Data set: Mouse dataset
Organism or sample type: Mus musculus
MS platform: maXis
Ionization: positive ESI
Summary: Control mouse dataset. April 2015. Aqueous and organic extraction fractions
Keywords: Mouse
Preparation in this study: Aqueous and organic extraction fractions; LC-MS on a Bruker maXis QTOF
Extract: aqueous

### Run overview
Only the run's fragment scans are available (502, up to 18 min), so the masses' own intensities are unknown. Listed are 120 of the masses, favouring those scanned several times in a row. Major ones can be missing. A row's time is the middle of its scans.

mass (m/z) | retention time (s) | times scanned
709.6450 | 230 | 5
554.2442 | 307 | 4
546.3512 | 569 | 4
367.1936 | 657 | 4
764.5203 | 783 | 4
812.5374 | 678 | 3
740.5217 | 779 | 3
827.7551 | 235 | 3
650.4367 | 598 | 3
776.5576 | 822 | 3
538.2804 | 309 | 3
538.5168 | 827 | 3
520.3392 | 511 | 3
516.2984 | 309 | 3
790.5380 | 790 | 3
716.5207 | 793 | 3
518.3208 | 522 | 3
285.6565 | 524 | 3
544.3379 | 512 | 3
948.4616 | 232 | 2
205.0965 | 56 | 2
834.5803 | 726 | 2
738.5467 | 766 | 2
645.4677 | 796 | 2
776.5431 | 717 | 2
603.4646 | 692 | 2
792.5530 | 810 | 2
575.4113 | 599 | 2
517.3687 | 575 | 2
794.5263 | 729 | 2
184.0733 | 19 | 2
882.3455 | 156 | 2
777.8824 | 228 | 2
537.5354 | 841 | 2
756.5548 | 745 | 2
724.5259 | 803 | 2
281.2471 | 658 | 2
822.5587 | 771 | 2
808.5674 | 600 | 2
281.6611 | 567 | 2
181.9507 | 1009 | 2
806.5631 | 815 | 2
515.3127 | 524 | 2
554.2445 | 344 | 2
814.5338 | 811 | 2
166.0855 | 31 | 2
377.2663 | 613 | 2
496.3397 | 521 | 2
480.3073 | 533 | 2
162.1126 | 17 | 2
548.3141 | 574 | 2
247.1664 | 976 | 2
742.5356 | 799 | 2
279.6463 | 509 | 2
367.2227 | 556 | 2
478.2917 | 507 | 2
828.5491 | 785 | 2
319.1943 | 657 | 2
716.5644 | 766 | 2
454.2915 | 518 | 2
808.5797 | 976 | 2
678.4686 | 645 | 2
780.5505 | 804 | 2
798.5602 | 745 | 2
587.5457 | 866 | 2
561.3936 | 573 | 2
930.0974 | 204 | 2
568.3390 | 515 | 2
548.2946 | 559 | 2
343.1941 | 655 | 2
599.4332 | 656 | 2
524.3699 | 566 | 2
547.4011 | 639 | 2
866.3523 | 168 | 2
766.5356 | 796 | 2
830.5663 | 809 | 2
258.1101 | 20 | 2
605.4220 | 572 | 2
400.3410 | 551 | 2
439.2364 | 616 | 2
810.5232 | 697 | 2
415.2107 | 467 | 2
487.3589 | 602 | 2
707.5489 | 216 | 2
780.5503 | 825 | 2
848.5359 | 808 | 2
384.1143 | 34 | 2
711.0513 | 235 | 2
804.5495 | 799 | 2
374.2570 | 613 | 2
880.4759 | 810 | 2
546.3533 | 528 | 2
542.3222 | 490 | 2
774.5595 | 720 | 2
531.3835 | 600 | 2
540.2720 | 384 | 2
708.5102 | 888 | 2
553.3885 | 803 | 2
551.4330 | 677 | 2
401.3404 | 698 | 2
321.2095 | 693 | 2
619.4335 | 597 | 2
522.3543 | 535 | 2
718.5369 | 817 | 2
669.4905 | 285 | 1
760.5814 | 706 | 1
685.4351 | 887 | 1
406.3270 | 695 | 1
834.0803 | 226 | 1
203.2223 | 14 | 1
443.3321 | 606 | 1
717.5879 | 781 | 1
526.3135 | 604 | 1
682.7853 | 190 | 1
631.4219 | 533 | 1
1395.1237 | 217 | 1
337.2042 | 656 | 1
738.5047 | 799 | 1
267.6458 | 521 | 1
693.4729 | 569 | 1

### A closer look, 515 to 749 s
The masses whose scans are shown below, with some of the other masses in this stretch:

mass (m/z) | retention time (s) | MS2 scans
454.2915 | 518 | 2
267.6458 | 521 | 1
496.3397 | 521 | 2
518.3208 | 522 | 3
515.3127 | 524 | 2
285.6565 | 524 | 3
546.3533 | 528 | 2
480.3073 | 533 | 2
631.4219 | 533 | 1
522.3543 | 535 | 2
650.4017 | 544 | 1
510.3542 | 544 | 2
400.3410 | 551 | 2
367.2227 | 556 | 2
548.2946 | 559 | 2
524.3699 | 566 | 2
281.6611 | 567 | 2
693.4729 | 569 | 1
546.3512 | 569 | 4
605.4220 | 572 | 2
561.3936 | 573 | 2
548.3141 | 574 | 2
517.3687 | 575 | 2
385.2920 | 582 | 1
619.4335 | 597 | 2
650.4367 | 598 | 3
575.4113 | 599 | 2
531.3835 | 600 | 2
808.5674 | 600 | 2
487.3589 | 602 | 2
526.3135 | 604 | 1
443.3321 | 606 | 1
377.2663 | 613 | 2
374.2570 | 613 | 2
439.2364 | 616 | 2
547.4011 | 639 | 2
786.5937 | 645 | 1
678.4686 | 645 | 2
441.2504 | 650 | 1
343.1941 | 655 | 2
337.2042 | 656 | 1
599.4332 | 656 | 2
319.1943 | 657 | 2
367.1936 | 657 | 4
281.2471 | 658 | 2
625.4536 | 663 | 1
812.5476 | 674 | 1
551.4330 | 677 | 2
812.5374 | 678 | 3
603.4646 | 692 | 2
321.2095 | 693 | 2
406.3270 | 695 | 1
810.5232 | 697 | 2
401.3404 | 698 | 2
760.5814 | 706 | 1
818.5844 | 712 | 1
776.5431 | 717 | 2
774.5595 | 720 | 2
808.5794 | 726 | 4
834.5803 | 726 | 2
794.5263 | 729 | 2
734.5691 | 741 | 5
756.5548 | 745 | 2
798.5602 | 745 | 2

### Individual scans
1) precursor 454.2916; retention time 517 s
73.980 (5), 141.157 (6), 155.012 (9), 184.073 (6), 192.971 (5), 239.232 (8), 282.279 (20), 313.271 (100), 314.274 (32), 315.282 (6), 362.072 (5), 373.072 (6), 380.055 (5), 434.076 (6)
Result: Ion formula C21H45NO7P+; adduct and structure open. Confidence 0.99. Class: Glycerophospholipids.

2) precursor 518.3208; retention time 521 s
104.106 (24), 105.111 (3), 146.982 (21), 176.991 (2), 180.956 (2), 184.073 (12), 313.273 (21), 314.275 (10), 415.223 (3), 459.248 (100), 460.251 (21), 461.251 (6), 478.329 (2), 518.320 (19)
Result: [M+Na]+ of LPC 16:0, C24H50NO7P. Confidence 0.96.

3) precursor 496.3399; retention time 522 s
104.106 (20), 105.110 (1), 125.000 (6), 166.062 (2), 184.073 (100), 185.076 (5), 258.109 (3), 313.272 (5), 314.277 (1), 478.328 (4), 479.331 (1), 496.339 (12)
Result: Comes out with scan 2, and the two masses fit one molecule, C24H50NO7P, as [M+Na]+ there and [M+H]+ here. LPC 16:0, C24H50NO7P, [M+H]+; lysophosphatidylcholine by its class-specific fragments.

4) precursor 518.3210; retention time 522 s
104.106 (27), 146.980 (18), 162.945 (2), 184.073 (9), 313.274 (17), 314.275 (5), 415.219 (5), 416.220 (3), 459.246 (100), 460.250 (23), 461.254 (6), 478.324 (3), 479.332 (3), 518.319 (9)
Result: [M+Na]+ of LPC 16:0, C24H50NO7P. Confidence 0.95.

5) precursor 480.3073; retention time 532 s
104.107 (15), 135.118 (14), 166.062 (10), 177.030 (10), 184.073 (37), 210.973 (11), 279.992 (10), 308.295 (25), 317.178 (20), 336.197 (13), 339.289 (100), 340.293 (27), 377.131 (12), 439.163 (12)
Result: Ion formula C23H47NO7P+; adduct and structure open. Confidence 0.97. Class: Glycerophospholipids.

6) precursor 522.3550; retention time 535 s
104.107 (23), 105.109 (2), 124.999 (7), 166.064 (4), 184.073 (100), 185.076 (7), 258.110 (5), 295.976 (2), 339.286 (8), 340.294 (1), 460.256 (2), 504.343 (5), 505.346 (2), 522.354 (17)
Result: Fragments are those of a lysophosphatidylcholine. Mass fits LPC 18:1, C26H52NO7P, as [M+H]+.

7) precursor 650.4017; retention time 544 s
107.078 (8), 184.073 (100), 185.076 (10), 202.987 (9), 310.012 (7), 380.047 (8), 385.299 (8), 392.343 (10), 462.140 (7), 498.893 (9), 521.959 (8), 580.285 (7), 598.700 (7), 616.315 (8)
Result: Best ion formula, uncertain: C32H61NO10P+. Confidence 0.58. Class: Glycerophospholipids.

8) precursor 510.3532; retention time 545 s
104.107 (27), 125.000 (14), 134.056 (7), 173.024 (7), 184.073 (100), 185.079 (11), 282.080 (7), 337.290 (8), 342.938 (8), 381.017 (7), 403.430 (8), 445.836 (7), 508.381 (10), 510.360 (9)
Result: LPC 17:0, C25H52NO7P, [M+H]+; lysophosphatidylcholine by its class-specific fragments.

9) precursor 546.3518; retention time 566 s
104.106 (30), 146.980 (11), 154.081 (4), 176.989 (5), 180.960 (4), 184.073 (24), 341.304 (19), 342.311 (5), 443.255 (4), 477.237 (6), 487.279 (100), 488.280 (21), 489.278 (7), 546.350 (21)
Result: Tentative: LPC 18:0 (C26H54NO7P, [M+Na]+). Belongs to lysophosphatidylcholine.

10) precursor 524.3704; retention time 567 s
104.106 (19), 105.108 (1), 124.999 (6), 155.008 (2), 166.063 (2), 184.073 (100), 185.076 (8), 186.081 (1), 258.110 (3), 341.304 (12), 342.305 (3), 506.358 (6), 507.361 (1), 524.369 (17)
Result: Appears at about the same time as scan 9, and the two masses fit one molecule, C26H54NO7P, as [M+Na]+ there and [M+H]+ here. [M+H]+ of LPC 18:0, C26H54NO7P (rule-based lipid annotation).

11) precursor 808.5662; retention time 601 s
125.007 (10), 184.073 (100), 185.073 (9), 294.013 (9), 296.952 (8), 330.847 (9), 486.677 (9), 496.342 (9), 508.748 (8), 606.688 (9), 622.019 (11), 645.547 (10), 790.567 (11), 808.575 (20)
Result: Ion C42H83NO11P+, likely [M+H]+ of C42H82NO11P; structure open. Confidence 0.74.
Possible structures (probability):
- CCCCCCCCCCCCCCCC(=O)OCC(COP(=O)([O-])OCC[N+](C)(C)C)OC(=O)CCCCCCCC1OOC(CCCCCCCC)O1 as [M+H]+: 41%
- CCCCCCCCCCCCCCCC(=O)OCC(COP(=O)(O)OCC[N+](C)(C)C)OC(=O)CCCCCCCC1OOOC1CCCCCCCC as [M]+: 6%
- something else: 53%

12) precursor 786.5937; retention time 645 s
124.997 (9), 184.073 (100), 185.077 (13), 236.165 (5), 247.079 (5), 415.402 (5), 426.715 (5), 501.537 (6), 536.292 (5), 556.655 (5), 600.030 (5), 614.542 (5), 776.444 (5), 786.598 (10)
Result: Best ion formula, uncertain: C44H85NO8P+. Confidence 0.74. Class: Glycerophospholipids.

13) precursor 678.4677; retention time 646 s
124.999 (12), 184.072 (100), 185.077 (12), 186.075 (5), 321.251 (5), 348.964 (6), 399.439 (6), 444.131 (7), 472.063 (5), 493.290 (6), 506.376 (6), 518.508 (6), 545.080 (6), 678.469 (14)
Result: Likely the lipid PC 27:1;O (C35H68NO9P, [M+H]+). Confidence 0.74.

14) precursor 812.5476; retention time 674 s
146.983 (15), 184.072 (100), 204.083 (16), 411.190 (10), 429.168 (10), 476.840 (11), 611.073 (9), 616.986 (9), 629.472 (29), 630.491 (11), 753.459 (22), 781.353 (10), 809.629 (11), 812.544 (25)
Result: Best ion formula, uncertain: C44H79NO10P+. A better scan would help confirm this. Confidence 0.65.

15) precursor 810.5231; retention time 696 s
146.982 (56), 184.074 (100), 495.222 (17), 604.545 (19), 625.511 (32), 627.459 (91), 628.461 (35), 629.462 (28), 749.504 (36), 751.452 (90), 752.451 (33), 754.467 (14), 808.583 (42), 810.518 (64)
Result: Neutral losses: C3H9N to 751.452. Best ion formula, uncertain: C42H78NNaO10P+. Confidence 0.59. Class: Glycerophospholipids.

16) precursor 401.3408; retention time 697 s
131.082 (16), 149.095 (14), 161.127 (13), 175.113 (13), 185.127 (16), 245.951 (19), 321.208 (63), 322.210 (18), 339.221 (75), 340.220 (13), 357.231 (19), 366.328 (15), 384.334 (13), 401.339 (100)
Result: Best ion formula, uncertain: C27H45O2+. Much of the strong signal is not assigned to this ion.

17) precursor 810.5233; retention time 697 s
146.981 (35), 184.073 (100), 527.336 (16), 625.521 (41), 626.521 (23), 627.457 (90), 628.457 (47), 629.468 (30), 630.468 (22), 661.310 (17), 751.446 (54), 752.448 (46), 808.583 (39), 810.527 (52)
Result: Neutral losses: C3H9N to 751.446. Best ion formula, uncertain: C42H78NNaO10P+. Confidence 0.59. Class: Glycerophospholipids.

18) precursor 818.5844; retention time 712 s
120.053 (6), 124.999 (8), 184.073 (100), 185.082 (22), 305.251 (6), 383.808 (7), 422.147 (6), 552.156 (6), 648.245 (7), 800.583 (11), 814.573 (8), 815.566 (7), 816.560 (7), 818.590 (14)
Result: Best ion formula, uncertain: C44H85NO10P+. Confidence 0.58.

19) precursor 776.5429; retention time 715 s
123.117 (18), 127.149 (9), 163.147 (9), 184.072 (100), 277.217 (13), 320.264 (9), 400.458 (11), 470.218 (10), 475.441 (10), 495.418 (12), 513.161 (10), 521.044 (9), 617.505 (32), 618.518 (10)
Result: Ion C41H79NO10P+, likely [M+H]+ of C41H78NO10P; structure open. Confidence 0.74. Class: Glycerophospholipids.

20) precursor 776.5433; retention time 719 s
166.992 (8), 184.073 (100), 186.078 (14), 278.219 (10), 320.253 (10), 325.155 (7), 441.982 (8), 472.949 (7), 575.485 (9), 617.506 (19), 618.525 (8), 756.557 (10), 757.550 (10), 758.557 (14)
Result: Likely the lipid PS 35:1 (C41H78NO10P, [M+H]+). Confidence 0.74.

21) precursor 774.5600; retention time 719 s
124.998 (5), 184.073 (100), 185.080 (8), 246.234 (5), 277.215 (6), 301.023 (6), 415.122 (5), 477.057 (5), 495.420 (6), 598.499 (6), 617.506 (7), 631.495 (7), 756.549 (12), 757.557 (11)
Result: Neutral losses: H2O to 756.549. Likely the lipid PC 34:2;O (C42H80NO9P, [M+H]+). Confidence 0.88.

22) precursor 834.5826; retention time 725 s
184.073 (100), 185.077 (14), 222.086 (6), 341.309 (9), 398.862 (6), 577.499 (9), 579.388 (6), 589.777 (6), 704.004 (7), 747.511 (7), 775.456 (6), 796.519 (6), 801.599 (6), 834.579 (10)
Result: A weak lead: PC 36:2;O3, C44H84NO11P, [M+H]+. Confidence 0.69.

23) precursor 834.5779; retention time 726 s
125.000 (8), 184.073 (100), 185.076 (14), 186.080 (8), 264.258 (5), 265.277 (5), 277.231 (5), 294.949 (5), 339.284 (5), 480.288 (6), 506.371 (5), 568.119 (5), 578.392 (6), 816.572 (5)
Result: A weak lead: PC 36:2;O3, C44H84NO11P, [M+H]+. A better scan would help confirm this. Confidence 0.64.

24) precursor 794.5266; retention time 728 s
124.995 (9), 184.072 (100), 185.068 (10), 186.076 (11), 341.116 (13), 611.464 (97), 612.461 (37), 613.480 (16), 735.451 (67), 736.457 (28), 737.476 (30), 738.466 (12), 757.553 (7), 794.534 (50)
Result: Neutral losses: C4H8 to 738.466, C3H9N to 735.451. Best ion formula, uncertain: C42H78NNaO9P+. A better scan would help confirm this. Confidence 0.70.

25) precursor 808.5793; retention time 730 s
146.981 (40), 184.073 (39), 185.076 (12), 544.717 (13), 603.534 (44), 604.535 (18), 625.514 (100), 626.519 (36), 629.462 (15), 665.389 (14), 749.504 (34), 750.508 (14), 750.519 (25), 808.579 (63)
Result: Neutral losses: C3H9N to 749.504. Likely the lipid PC 36:2 (C44H84NO8P, [M+Na]+). Confidence 0.73.

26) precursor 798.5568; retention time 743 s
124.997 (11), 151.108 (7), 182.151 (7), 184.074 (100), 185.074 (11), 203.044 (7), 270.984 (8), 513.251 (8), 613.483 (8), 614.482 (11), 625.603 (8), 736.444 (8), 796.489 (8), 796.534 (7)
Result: Best ion formula, uncertain: C44H81NO9P+. A better scan would help confirm this. Confidence 0.75.

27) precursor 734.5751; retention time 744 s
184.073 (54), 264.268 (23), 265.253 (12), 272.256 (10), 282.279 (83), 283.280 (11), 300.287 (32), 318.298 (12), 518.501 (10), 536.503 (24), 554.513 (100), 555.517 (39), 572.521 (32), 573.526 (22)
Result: Neutral losses: C6H10O5 to 572.521, C6H12O6 to 554.513.

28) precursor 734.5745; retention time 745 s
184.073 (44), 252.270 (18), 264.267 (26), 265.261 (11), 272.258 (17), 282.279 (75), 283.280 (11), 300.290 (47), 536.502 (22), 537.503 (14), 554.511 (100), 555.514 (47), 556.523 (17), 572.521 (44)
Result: [M+H]+ of C40H79NO10. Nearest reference: HexCer 34:0;O4; the fit is partial. Sum composition; the individual chains are not resolved.

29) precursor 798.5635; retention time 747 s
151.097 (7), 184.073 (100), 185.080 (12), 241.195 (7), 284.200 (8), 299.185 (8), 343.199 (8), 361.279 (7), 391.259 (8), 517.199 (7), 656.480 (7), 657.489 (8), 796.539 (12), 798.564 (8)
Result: Ion C44H81NO9P+, likely [M+H]+ of C44H80NO9P; structure open. Confidence 0.74. Class: Glycerophospholipids.

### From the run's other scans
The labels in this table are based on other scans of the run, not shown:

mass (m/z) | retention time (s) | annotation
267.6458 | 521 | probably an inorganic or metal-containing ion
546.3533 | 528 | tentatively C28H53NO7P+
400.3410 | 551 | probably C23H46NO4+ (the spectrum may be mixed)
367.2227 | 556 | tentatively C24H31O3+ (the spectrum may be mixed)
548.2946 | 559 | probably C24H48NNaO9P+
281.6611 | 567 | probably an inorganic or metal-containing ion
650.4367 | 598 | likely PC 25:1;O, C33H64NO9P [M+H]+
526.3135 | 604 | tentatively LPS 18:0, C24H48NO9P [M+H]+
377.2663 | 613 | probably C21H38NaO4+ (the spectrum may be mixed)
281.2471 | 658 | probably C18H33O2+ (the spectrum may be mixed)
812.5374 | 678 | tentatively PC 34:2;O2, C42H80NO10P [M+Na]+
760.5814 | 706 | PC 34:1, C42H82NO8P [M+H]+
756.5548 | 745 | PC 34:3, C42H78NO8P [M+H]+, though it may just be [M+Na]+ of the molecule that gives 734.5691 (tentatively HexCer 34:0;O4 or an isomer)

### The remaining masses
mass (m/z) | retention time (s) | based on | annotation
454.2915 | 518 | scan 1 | C21H45NO7P+
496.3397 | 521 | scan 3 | LPC 16:0, C24H50NO7P [M+H]+
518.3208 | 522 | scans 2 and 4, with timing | probably [M+Na]+ of the molecule that gives 496.3397 (LPC 16:0)
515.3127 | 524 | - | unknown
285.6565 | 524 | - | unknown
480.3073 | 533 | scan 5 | C23H47NO7P+
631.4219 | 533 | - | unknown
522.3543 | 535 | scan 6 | LPC 18:1, C26H52NO7P [M+H]+
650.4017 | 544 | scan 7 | tentatively C32H61NO10P+
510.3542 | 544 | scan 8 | LPC 17:0, C25H52NO7P [M+H]+
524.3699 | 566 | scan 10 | LPC 18:0, C26H54NO7P [M+H]+
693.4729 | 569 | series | likely an ethoxylated polymer, in a series with steps of C2H4O
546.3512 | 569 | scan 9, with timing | probably [M+Na]+ of the molecule that gives 524.3699 (LPC 18:0)
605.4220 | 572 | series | likely an ethoxylated polymer, in a series with steps of C2H4O
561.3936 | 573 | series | likely an ethoxylated polymer, in a series with steps of C2H4O
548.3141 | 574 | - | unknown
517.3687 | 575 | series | likely an ethoxylated polymer, in a series with steps of C2H4O
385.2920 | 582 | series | likely an ethoxylated polymer, in a series with steps of C2H4O
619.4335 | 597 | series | likely an ethoxylated polymer, in a series with steps of C2H4O
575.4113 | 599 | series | likely an ethoxylated polymer, in a series with steps of C2H4O
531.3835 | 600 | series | likely an ethoxylated polymer, in a series with steps of C2H4O
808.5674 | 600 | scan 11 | probably C42H82NO11P [M+H]+
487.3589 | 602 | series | likely an ethoxylated polymer, in a series with steps of C2H4O
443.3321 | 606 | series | likely an ethoxylated polymer, in a series with steps of C2H4O
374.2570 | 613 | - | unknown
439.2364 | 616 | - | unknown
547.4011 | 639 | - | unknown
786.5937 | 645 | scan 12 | tentatively C44H85NO8P+
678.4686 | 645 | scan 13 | likely PC 27:1;O, C35H68NO9P [M+H]+
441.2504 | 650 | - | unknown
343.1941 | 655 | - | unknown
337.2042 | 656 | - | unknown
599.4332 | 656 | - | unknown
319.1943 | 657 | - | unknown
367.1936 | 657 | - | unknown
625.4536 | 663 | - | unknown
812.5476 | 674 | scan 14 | tentatively C44H79NO10P+
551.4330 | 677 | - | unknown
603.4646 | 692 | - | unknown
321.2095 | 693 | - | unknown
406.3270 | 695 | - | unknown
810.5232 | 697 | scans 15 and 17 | tentatively C42H78NNaO10P+
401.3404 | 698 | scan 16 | tentatively C27H45O2+ (the spectrum may be mixed)
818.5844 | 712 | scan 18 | tentatively C44H85NO10P+
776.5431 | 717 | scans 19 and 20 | likely PS 35:1, C41H78NO10P [M+H]+
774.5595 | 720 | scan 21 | likely PC 34:2;O, C42H80NO9P [M+H]+
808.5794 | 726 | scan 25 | likely PC 36:2, C44H84NO8P [M+Na]+
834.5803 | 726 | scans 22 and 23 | tentatively PC 36:2;O3, C44H84NO11P [M+H]+
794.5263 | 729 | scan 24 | tentatively C42H78NNaO9P+
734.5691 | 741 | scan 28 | tentatively HexCer 34:0;O4 or an isomer, C40H79NO10 [M+H]+
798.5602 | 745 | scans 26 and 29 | probably C44H80NO9P [M+H]+

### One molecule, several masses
- At 521 s, 2 masses probably come from one molecule, LPC 16:0 (C24H50NO7P): 496.3397 [M+H]+ and 518.3208 [M+Na]+.
- At 566 s, 2 masses probably come from one molecule, LPC 18:0 (C26H54NO7P): 524.3699 [M+H]+ and 546.3512 [M+Na]+.